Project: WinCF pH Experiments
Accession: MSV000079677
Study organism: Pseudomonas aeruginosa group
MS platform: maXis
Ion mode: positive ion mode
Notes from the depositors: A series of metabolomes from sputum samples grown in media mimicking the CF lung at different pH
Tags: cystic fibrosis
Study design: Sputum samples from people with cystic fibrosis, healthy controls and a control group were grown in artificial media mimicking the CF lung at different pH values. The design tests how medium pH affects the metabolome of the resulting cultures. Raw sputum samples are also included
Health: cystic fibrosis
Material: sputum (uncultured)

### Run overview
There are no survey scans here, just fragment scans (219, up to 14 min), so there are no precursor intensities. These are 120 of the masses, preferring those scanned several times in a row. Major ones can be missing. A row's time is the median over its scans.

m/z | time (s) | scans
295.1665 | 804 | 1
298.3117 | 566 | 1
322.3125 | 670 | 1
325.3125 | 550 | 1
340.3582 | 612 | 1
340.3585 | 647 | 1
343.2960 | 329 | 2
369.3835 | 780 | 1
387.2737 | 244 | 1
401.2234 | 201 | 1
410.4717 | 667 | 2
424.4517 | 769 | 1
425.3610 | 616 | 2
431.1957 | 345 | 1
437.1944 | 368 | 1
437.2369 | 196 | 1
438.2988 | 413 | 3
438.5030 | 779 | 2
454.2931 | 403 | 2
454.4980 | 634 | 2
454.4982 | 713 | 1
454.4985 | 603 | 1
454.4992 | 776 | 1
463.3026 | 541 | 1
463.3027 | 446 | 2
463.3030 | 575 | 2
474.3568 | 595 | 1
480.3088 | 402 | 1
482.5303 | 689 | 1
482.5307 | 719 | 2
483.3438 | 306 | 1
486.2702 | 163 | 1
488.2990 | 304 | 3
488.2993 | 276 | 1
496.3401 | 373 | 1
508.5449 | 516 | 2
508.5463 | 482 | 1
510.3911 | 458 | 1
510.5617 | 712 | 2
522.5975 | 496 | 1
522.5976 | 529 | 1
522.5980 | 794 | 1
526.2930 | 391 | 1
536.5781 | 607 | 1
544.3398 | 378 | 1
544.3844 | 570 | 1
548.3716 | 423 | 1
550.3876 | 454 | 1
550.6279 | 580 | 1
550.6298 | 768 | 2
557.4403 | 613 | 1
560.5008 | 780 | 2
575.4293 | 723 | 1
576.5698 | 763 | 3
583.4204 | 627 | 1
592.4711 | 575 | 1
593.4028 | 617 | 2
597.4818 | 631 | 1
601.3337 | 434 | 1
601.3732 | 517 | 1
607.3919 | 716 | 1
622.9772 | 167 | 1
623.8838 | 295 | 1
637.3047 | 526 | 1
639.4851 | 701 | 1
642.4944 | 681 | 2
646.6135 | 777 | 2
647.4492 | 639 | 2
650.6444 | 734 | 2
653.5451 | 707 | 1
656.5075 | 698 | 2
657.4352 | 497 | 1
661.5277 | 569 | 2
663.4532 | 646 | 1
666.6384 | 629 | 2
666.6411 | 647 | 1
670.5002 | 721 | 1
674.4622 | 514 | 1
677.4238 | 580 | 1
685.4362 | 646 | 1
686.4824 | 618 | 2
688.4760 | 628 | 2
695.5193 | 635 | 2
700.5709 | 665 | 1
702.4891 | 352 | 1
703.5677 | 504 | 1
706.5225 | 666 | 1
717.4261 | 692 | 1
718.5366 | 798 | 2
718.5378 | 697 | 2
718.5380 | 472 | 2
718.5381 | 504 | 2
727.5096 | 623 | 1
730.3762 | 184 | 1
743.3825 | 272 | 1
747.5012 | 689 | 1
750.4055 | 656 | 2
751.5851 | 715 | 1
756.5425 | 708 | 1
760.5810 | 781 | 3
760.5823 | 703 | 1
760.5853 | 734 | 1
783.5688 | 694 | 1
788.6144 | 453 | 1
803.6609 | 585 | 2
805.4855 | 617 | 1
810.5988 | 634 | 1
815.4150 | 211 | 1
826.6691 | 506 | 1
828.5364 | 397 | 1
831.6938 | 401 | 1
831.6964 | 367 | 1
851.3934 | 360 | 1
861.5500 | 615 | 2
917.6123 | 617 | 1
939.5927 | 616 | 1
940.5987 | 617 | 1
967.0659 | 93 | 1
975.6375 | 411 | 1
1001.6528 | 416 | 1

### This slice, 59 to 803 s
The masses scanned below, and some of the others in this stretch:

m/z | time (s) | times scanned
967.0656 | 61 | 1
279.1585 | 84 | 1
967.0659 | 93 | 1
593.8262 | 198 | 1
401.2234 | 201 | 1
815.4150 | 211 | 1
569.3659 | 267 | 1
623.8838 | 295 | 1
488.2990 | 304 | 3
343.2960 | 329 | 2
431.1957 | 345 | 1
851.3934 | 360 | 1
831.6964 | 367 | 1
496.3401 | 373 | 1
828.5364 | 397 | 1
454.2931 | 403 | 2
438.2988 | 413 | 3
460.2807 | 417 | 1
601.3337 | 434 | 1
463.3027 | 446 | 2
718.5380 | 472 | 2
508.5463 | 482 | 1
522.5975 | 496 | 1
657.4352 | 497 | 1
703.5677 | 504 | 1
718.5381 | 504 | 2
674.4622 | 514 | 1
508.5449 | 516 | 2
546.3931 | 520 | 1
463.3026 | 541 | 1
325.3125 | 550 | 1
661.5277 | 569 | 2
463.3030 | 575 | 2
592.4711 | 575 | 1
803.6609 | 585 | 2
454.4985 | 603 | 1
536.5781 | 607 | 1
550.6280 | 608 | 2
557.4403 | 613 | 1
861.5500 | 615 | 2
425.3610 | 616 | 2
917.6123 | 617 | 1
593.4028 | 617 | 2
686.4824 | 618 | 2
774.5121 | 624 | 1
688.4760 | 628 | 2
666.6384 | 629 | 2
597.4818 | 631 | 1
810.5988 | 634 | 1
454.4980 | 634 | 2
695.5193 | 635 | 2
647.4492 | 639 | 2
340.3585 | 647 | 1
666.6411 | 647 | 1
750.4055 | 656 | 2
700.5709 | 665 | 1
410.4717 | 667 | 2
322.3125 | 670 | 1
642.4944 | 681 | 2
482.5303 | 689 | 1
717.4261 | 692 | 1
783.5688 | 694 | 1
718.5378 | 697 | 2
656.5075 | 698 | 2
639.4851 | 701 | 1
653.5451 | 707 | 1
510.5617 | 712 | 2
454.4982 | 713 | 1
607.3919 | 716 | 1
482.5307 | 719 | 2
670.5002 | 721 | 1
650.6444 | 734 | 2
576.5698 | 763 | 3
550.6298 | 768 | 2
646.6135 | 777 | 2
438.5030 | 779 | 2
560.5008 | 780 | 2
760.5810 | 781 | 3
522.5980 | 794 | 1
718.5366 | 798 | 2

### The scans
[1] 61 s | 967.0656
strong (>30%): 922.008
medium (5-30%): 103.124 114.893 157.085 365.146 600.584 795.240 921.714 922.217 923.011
Precursor loses C2H7N to 922.008. Small ions: 103.124 C5H15N2+.

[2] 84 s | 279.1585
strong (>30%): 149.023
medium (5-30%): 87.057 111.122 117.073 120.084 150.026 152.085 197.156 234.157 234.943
Ion C16H23O4+, likely [M+H]+ of C16H22O4; structure open.
Peaks:
  m/z 149.023 C8H5O3+

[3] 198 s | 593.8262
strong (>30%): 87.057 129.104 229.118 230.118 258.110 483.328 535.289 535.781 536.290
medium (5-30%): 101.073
No annotation.

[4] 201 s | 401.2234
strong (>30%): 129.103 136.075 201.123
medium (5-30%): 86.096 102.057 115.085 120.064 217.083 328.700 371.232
Small ions: 129.103 C6H13N2O+, 86.096 C5H12N+. Often a marker: 86.096 (leucine or isoleucine immonium); isomers are possible.

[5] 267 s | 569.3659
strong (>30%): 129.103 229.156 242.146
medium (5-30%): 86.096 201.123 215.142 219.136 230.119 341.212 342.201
Small ions: 129.103 C6H13N2O+, 86.096 C5H12N+. Often a marker: 86.096 (leucine or isoleucine immonium); isomers are possible.

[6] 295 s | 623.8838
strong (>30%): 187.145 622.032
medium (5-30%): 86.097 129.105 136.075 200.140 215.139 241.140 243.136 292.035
Small ions: 86.097 C5H12N+. Often a marker: 86.097 (leucine or isoleucine immonium); isomers are possible.

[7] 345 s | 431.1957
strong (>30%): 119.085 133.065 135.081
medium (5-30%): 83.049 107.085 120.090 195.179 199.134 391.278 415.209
Small ions: 135.081 C9H11O+, 119.085 C9H11+, 107.085 C8H11+.

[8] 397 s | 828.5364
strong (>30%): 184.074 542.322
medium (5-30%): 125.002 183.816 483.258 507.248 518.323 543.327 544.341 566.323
Ion C44H79NO11P+, likely [M+H]+ of C44H78NO11P; structure open.
Ranked candidates for C44H78NO11P [M+H]+:
  CCCCCC=CCC1C(=CC2OC2CCCC(=O)OC(COC(=O)CCCCCCCCCCCCCCC)COP(=O)([O-])OCC[N+](C)(C)C)C(=O)CC1O 0.38
  CCC=CCC(O)C=CC1C2CC(OO2)C1CC=CCCCC(=O)OC(COC(=O)CCCCCCCCCCCCCCC)COP(=O)([O-])OCC[N+](C)(C)C 0.05
  not listed 0.57
Peaks:
  m/z 566.323 C30H49NO7P+
  m/z 544.341 C28H51NO7P+
  m/z 542.322 C28H49NO7P+
  m/z 518.323 C26H49NO7P+
  m/z 184.074 C5H15NO4P+

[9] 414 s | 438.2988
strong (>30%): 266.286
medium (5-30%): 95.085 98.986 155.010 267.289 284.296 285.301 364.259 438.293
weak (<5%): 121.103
Tentative: LPE O-16:1 (C21H44NO6P, [M+H]+). Double-bond position and branching are not determined.
Peaks:
  m/z 438.293 C21H45NO6P+ (precursor)
  m/z 364.259 C18H39NO4P+ loss of C3H6O2
  m/z 284.296 C18H38NO+
  m/z 266.286 C18H36N+
  m/z 155.010 C3H8O5P+
  m/z 95.085 C7H11+

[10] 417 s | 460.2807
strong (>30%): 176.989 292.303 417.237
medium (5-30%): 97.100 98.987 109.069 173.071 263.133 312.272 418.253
Appears at about the same time as scan 9, and the two masses fit one molecule, C21H44NO6P, as [M+H]+ there and [M+Na]+ here. That would make the ion C21H44NNaO6P+.

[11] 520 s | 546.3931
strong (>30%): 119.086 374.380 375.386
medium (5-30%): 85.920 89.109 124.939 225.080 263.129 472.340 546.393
Small ions: 119.086 C9H11+.

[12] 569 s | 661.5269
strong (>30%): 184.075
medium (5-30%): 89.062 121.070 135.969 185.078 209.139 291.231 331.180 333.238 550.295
Ion C36H74N2O6P+, likely [M+H]+ of C36H73N2O6P; structure open.

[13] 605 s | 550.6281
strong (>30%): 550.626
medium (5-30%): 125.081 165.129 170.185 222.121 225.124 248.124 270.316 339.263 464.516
Tentative composition C38H80N+.

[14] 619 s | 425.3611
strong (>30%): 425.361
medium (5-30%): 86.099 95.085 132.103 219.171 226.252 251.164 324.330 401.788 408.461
Small ions: 132.103 C6H14NO2+, 95.085 C7H11+.

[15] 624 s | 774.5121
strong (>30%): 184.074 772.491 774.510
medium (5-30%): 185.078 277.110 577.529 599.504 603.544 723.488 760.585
Unassigned.

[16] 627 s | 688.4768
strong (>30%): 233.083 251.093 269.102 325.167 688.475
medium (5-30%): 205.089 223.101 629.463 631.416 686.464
Not annotated.

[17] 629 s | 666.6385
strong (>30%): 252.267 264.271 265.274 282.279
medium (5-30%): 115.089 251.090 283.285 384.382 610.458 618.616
Composition C42H84NO4+; not identified further.

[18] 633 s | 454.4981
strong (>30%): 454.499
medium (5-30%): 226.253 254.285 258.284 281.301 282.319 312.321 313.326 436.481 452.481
Tentative composition C30H64NO+.

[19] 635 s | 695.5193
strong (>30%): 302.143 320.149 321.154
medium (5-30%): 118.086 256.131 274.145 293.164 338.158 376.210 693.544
Small ions: 118.086 C5H12NO2+.

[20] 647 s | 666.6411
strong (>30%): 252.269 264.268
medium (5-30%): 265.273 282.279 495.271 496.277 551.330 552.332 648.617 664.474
Probably Cer 42:1;O3, C42H83NO4, as [M+H]+. Some main peaks are unassigned, so the spectrum may be mixed.

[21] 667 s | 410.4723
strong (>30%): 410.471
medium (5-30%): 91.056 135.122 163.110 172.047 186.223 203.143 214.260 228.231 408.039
Tentative composition C28H60N+.

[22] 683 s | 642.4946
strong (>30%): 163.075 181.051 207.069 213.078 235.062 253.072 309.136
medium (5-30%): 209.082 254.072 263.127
Tentative composition C36H68NO8+.
Peaks:
  m/z 263.127 C15H19O4+
  m/z 253.072 C12H13O6+
  m/z 213.078 C13H11NO2+•
  m/z 209.082 C11H13O4+
  m/z 207.069 C14H9NO+•
  m/z 163.075 C10H11O2+

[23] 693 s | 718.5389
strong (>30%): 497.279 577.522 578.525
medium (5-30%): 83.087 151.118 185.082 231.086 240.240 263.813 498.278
Composition C39H77NO8P+; not identified further. Some main peaks are unassigned, so the spectrum may be mixed.

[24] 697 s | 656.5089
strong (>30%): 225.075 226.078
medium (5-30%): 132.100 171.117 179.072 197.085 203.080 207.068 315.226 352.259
Tentative composition C37H70NO8+. This scan alone may not settle the call.

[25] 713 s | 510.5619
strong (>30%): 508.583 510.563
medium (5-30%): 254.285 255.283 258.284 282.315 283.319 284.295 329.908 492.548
Tentative composition C34H72NO+. This scan alone may not settle the call.

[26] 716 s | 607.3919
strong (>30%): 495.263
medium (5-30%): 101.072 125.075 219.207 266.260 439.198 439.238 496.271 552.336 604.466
Ranked ion formulas (unconfirmed): C33H48FN8O2+ 0.86. The first would be C33H47FN8O2 as [M+H]+. Assuming C33H48FN8O2+: assigned product ions: 495.263 C25H32FN8O2+, 439.238 C22H28FN8O+, 439.198 C21H24FN8O2+, 219.207 C11H27N2O2+, 125.075 C8H10F+, 101.072 C4H9N2O+.

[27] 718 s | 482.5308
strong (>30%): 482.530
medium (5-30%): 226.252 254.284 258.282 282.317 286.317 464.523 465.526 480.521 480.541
Composition C32H68NO+; not identified further. This scan alone may not settle the call.

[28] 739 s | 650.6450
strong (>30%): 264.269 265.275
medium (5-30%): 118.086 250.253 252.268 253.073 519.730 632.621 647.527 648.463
Ion C42H84NO3+, likely [M+H]+ of C42H83NO3; structure open.
Peaks:
  m/z 264.269 C18H34N+
  m/z 252.268 C17H34N+
  m/z 250.253 C17H32N+
  m/z 118.086 C5H12NO2+

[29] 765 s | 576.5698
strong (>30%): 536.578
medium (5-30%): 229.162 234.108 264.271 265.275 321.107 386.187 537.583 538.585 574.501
Tentative composition C38H74NO2+.

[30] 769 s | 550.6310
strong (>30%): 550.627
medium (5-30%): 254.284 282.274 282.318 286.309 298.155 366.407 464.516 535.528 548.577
Tentative composition C38H80N+. This scan alone may not settle the call.

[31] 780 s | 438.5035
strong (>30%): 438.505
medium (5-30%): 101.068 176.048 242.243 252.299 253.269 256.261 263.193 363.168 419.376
Tentative composition C30H64N+. This scan alone may not settle the call.

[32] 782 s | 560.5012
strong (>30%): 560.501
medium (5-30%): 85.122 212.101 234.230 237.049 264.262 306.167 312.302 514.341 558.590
Composition C34H67NNaO3+; not identified further. This ion alone may not settle the call.

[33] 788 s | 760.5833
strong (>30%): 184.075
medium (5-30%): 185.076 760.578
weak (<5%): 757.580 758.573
Ion C42H83NO8P+, likely [M+H]+ of C42H82NO8P; structure open.
Peaks:
  m/z 760.578 C42H83NO8P+ (precursor)
  m/z 184.075 C12H10NO+

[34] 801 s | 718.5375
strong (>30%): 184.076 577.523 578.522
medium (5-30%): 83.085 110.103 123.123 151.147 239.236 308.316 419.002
Composition C39H77NO8P+; not identified further.

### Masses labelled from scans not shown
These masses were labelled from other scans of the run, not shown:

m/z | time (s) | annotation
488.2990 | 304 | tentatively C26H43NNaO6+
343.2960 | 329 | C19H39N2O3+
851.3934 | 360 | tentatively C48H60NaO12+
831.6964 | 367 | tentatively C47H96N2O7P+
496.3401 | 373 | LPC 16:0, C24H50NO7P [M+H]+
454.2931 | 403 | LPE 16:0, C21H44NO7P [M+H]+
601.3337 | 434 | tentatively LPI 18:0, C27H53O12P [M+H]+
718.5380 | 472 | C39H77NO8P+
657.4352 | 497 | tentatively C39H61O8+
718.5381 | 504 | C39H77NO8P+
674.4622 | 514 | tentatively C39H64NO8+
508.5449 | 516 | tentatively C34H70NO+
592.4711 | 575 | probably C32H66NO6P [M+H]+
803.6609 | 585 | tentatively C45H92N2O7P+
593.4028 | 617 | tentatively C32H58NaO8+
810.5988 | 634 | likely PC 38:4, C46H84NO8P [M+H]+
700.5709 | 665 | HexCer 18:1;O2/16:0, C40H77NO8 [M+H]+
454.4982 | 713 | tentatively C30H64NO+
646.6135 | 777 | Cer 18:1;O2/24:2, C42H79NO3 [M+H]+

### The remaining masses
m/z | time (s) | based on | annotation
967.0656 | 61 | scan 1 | unknown
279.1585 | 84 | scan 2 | probably C16H22O4 [M+H]+
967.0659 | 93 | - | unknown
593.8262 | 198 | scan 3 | unknown
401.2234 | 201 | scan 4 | unknown
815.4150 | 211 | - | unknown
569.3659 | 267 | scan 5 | unknown
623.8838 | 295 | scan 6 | unknown
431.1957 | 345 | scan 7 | unknown
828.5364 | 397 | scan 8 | probably C44H78NO11P [M+H]+
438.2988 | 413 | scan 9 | tentatively LPE O-16:1 or an isomer, C21H44NO6P [M+H]+
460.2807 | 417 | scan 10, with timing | probably [M+Na]+ of the molecule that gives 438.2988 (tentatively LPE O-16:1 or an isomer)
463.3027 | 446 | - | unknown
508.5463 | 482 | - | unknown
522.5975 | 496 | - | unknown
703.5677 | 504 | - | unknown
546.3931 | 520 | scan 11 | unknown
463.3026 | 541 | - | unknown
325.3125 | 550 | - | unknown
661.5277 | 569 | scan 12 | probably C36H73N2O6P [M+H]+
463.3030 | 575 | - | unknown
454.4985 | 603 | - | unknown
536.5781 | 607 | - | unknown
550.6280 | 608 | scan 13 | tentatively C38H80N+
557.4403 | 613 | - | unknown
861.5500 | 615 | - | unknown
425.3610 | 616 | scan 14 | unknown
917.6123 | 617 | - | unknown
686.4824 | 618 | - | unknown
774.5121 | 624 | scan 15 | unknown
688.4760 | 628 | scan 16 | unknown
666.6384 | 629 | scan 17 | probably C42H84NO4+
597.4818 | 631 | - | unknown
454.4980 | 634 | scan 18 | tentatively C30H64NO+
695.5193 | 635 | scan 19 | unknown
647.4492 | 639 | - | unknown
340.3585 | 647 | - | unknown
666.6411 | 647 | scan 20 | likely Cer 42:1;O3, C42H83NO4 [M+H]+ (the spectrum may be mixed)
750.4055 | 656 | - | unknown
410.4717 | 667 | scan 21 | tentatively C28H60N+
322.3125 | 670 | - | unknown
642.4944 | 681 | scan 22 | tentatively C36H68NO8+
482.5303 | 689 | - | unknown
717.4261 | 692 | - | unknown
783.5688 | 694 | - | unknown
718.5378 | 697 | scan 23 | probably C39H77NO8P+ (the spectrum may be mixed)
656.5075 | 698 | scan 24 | tentatively C37H70NO8+
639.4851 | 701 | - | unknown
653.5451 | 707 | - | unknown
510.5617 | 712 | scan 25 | tentatively C34H72NO+
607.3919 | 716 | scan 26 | unknown
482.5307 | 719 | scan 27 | probably C32H68NO+
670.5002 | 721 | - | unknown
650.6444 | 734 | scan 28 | probably C42H83NO3 [M+H]+
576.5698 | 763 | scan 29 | tentatively C38H74NO2+
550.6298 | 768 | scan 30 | tentatively C38H80N+
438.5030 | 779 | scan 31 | tentatively C30H64N+
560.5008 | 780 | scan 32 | probably C34H67NNaO3+
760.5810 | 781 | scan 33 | probably C42H82NO8P [M+H]+
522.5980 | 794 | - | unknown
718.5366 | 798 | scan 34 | probably C39H77NO8P+

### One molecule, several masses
- At 413 s, 2 masses probably come from one molecule, tentatively LPE O-16:1 or an isomer (C21H44NO6P): 438.2988 [M+H]+ and 460.2807 [M+Na]+.